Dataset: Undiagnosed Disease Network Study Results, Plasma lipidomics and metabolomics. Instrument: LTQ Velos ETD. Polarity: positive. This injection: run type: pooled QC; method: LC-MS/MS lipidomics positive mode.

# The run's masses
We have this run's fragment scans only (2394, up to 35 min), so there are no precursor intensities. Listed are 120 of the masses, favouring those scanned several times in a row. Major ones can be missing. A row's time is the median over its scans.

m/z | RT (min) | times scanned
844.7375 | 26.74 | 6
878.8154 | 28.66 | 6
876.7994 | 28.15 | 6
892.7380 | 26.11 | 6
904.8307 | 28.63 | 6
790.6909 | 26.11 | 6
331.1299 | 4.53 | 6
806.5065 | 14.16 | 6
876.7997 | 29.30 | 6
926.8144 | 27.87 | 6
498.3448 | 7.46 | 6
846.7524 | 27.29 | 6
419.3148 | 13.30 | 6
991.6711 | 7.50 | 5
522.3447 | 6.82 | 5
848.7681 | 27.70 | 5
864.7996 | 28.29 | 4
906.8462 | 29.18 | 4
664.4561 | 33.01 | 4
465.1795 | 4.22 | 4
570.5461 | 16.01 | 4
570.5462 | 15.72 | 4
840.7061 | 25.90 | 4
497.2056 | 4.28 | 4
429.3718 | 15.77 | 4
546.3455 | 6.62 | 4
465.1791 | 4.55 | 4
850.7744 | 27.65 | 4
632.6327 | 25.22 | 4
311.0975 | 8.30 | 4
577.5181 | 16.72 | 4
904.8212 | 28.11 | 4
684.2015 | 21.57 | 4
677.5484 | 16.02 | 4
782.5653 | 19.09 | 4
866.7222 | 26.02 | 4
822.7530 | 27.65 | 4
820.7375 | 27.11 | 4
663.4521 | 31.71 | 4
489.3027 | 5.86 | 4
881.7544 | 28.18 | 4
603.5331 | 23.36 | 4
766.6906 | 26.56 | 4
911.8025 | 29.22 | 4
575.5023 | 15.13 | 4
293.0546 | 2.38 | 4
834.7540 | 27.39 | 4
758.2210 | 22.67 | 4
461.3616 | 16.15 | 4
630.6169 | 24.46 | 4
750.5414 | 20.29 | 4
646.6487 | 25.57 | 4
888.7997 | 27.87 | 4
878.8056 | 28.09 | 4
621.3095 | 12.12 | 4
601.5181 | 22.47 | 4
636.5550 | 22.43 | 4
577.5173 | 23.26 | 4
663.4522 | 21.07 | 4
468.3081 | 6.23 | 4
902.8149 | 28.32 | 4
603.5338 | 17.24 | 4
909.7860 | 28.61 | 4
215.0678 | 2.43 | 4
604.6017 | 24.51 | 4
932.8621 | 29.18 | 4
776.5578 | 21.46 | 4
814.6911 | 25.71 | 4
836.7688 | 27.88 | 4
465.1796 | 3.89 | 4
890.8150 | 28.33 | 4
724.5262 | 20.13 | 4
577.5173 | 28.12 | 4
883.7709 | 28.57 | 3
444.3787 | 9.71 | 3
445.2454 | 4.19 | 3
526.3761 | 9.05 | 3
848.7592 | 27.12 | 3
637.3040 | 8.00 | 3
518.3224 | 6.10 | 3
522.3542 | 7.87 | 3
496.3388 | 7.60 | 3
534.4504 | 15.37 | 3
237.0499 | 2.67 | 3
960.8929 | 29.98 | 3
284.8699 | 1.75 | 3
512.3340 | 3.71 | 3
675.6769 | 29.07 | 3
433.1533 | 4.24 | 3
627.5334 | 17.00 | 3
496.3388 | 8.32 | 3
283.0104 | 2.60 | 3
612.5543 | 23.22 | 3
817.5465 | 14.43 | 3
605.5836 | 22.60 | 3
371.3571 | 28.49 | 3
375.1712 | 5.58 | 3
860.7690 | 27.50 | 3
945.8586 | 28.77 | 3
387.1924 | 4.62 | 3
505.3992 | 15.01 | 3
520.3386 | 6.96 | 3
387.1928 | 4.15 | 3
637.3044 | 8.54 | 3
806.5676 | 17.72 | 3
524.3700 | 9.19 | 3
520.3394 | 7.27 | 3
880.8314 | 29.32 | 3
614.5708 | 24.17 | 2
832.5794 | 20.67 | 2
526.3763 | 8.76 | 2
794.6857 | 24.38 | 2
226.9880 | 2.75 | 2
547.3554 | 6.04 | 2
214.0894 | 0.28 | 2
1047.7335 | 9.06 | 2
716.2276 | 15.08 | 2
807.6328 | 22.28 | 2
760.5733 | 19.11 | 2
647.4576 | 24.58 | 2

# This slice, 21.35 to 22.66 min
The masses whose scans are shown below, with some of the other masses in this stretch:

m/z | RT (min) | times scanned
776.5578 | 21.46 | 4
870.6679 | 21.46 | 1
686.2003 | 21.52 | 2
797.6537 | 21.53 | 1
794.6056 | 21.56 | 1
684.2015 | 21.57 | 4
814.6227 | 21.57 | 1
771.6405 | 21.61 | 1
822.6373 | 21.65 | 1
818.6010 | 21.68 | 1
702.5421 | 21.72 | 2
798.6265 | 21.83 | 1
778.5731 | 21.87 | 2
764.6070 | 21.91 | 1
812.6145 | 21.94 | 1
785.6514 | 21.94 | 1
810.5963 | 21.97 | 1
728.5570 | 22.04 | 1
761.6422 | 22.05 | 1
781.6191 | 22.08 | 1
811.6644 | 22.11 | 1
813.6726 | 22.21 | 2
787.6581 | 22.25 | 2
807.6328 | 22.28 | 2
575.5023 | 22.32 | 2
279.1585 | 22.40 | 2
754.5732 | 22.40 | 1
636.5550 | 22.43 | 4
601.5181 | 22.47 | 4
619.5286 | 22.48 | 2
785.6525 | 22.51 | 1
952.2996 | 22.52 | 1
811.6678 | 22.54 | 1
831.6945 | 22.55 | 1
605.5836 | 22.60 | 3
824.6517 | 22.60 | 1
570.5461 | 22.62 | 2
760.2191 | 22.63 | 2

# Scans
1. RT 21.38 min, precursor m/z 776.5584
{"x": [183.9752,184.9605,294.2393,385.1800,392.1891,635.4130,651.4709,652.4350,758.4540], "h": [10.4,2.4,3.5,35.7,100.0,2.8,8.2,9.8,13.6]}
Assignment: The ion is C45H79NO7P+. Confidence 0.97. Likely class: Glycerophospholipids. This scan alone may not settle the call.

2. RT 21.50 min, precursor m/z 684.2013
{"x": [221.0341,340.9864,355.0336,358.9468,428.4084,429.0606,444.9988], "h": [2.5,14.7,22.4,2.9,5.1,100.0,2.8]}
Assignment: Reads as siloxane background ion. This scan alone may not settle the call. Confidence 0.93.

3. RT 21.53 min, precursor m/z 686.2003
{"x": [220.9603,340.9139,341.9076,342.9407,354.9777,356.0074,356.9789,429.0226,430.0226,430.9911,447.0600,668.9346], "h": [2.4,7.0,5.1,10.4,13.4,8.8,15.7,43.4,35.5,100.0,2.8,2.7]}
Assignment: Reads as siloxane background ion. This scan alone may not settle the call. Confidence 0.93.

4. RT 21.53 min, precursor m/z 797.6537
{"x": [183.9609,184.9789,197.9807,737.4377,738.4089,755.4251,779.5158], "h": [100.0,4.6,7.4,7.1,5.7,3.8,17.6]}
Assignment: Ion formula probably C46H90N2O6P+. This scan alone may not settle the call. Much of the strong signal is not assigned to this ion.

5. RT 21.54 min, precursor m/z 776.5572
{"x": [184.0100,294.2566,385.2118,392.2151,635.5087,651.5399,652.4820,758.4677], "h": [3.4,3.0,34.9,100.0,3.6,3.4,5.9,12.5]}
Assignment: The ion is C45H79NO7P+. Confidence 0.98. Likely class: Glycerophospholipids. This scan alone may not settle the call.

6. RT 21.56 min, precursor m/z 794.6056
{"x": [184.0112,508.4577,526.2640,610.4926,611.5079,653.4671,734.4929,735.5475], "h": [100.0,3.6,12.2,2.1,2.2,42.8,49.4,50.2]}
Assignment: Ion formula probably C46H85NO7P+. This scan alone may not settle the call. Much of the strong signal is not assigned to this ion.

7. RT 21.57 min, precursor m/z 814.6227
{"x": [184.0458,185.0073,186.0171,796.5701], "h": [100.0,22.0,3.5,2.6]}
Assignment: Ion formula probably C46H87NO8P+. What was isolated is the M+2 isotope of that ion.

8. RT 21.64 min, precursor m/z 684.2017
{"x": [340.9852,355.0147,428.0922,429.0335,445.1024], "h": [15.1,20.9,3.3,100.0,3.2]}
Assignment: Reads as siloxane background ion. This scan alone may not settle the call. Confidence 0.93.

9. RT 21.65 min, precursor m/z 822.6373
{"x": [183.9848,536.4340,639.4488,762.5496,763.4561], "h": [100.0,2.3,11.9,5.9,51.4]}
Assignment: Ion formula probably C48H89NO7P+. This scan alone may not settle the call. Much of the strong signal is not assigned to this ion.

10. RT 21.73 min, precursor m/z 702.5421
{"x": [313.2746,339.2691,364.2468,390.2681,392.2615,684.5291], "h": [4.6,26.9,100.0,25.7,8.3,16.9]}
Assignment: The ion is C39H77NO7P+. Confidence 0.97. Likely class: Glycerophospholipids. This scan alone may not settle the call.

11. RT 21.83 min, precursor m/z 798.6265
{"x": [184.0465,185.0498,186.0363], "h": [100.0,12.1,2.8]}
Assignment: Ion formula probably C46H87NO7P+. What was isolated is the M+2 isotope of that ion.

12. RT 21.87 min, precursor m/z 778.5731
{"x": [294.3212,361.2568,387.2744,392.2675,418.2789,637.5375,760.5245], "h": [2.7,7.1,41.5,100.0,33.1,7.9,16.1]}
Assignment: A weak lead: PE 40:4, C45H82NO8P, [M+H-H2O]+. Confidence 0.60.

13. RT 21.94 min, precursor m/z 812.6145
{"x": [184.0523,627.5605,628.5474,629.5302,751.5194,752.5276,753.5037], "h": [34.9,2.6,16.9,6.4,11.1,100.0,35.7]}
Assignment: Ion formula probably C46H87NO8P+. This scan alone may not settle the call.

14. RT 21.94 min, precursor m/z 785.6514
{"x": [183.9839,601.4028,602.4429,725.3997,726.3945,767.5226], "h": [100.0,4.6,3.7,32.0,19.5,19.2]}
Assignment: Ion formula probably C45H90N2O6P+. This scan alone may not settle the call. Much of the strong signal is not assigned to this ion.

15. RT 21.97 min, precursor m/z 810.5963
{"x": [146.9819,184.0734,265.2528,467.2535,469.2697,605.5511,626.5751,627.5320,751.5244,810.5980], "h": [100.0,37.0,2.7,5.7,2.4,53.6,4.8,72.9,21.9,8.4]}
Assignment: Mass differences fit C3H9N to 751.5244. The ion is C44H86NNaO8P+. This scan alone may not settle the call. Confidence 0.92.

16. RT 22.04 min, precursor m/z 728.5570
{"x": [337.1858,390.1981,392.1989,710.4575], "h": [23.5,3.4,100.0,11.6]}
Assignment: C41H79NO7P+; most likely C41H78NO7P as [M+H]+. No structure assigned. Confidence 0.75. Likely class: Glycerophospholipids. This scan alone may not settle the call.

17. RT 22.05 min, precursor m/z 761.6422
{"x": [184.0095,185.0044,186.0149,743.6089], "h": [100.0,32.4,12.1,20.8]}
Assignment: Ion formula probably C43H88N2O6P+. What was isolated is the M+2 isotope of that ion.

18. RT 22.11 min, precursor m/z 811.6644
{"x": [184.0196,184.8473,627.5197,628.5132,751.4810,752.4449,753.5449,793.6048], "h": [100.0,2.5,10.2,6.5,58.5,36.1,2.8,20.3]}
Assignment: Ion formula probably C47H92N2O6P+. This scan alone may not settle the call. Much of the strong signal is not assigned to this ion.

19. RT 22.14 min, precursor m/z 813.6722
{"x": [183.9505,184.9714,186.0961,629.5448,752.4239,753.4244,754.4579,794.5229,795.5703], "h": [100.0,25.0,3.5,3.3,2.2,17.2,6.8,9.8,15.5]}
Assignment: Ion formula probably C47H92N2O6P+. What was isolated is the M+2 isotope of that ion.

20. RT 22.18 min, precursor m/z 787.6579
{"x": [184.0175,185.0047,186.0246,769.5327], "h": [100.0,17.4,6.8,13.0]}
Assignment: Ion formula probably C45H90N2O6P+. What was isolated is the M+2 isotope of that ion.

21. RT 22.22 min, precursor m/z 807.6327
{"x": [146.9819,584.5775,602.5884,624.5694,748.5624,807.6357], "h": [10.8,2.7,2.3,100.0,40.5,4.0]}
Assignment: Mass differences fit C3H9N to 748.5624. A weak lead: SM 40:2;O2, C45H89N2O6P, [M+Na]+. Confidence 0.51.

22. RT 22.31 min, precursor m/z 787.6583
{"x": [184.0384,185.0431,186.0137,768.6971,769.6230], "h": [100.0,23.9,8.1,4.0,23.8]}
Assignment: Ion formula probably C45H90N2O6P+. What was isolated is the M+2 isotope of that ion. Confidence 0.56.

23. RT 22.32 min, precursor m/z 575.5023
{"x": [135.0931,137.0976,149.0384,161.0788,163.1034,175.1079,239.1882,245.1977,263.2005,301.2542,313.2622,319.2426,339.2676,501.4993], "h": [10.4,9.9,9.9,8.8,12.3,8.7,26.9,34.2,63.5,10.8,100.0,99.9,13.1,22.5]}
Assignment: The ion is C37H67O4+. This scan alone may not settle the call. Much of the strong signal is not assigned to this ion.

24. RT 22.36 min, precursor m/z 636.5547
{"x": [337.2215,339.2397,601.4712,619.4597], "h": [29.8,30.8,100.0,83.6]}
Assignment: Ion formula probably C39H74NO5+. This scan alone may not settle the call. Much of the strong signal is not assigned to this ion.

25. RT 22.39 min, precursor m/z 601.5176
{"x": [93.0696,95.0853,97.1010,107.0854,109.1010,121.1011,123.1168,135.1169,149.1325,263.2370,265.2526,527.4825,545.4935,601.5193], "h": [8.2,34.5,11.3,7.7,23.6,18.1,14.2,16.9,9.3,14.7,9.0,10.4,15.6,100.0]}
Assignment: Ion formula probably C39H69O4+. Confidence 0.85.

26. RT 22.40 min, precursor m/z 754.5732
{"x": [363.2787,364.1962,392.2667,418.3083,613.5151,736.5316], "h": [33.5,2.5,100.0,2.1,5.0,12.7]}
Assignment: Ion formula probably C43H81NO7P+.

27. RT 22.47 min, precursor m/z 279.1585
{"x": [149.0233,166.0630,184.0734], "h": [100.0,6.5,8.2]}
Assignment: [M+H]+ of C16H22O4; a weak lead is Dibutyl phthalate, CCCCOC(=O)c1ccccc1C(=O)OCCCC or something close to it. Confidence 0.51. Likely class: Benzene and substituted derivatives.

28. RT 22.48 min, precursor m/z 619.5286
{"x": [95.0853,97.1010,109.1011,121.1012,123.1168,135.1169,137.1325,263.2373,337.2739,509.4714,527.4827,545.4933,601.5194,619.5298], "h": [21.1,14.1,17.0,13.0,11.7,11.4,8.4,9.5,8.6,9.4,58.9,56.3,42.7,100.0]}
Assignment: Mass differences fit H2O to 601.5194. Fragments: 601.5194 C39H69O4+, 545.4933 C36H65O3+, 527.4827 C36H63O2+, 109.1011 C8H13+, 97.1010 C7H13+, 95.0853 C7H11+. C39H71O5+; most likely C39H70O5 as [M+H]+. No structure assigned. Confidence 0.85.

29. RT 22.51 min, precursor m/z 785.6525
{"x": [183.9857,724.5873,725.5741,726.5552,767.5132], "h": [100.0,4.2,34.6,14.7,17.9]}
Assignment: Ion formula probably C45H90N2O6P+. This scan alone may not settle the call. Much of the strong signal is not assigned to this ion.

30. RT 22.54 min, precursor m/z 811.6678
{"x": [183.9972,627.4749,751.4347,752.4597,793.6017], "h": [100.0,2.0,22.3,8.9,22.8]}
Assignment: Ion formula probably C47H92N2O6P+. This scan alone may not settle the call. Much of the strong signal is not assigned to this ion.

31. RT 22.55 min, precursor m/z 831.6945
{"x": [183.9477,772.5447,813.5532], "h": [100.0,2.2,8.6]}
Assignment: Ion formula probably C47H96N2O7P+. This scan alone may not settle the call.

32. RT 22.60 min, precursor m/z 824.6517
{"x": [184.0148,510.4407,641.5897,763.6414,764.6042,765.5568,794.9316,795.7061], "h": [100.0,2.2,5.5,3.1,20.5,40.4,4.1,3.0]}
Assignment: C48H91NO7P+; most likely C48H90NO7P as [M+H]+. No structure assigned. Confidence 0.75. Likely class: Glycerophospholipids. This scan alone may not settle the call.

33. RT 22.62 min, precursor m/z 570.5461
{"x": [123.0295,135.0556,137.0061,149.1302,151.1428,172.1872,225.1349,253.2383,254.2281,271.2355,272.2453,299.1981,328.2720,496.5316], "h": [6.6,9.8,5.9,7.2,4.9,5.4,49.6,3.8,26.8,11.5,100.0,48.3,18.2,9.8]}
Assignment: Ion formula probably C35H72NO4+. This scan alone may not settle the call.

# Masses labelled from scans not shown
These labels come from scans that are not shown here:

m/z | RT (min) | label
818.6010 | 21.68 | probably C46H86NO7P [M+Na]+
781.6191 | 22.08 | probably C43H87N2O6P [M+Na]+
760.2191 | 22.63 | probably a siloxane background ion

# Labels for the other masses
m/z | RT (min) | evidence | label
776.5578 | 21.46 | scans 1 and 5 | probably C45H79NO7P+
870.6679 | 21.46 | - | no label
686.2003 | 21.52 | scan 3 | probably a siloxane background ion
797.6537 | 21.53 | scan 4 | tentatively C46H90N2O6P+ (the spectrum may be mixed)
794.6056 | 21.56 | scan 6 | tentatively C46H85NO7P+ (the spectrum may be mixed)
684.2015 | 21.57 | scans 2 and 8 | probably a siloxane background ion
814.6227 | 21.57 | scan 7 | perhaps an isotope peak of C46H87NO8P+
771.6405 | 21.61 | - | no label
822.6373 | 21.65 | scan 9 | tentatively C48H89NO7P+ (the spectrum may be mixed)
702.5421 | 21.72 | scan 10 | probably C39H77NO7P+
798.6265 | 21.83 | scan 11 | perhaps an isotope peak of C46H87NO7P+
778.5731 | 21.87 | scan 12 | tentatively PE 40:4, C45H82NO8P [M+H-H2O]+
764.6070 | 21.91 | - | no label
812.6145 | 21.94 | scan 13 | tentatively C46H87NO8P+
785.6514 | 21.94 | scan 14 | tentatively C45H90N2O6P+ (the spectrum may be mixed)
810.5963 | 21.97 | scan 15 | probably C44H86NNaO8P+
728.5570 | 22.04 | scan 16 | probably C41H78NO7P [M+H]+
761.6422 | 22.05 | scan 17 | perhaps an isotope peak of C43H88N2O6P+
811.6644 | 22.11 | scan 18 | tentatively C47H92N2O6P+ (the spectrum may be mixed)
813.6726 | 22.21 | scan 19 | perhaps an isotope peak of C47H92N2O6P+
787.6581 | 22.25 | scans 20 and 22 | perhaps an isotope peak of C45H90N2O6P+
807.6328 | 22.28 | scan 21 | tentatively SM 40:2;O2, C45H89N2O6P [M+Na]+
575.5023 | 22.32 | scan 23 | probably C37H67O4+ (the spectrum may be mixed)
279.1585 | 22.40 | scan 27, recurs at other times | tentatively Dibutyl phthalate or an isomer, C16H22O4 [M+H]+, usually a lab contaminant (perhaps background, or a peak's tail)
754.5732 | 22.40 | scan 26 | tentatively C43H81NO7P+
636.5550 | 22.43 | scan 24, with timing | probably [M+NH4]+ of the molecule that gives 619.5286 (C39H70O5)
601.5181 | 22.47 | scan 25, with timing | probably [M+H-H2O]+ of the molecule that gives 619.5286 (C39H70O5)
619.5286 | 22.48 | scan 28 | probably C39H70O5 [M+H]+
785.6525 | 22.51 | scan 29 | tentatively C45H90N2O6P+ (the spectrum may be mixed)
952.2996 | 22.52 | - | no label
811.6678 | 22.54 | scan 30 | tentatively C47H92N2O6P+ (the spectrum may be mixed)
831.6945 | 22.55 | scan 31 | tentatively C47H96N2O7P+
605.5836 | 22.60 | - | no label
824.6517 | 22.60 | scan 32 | probably C48H90NO7P [M+H]+
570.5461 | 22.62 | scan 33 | tentatively C35H72NO4+

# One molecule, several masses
- At 22.48 min, 3 masses probably come from one molecule, C39H70O5: 619.5286 [M+H]+, 636.5550 [M+NH4]+ and 601.5181 [M+H-H2O]+.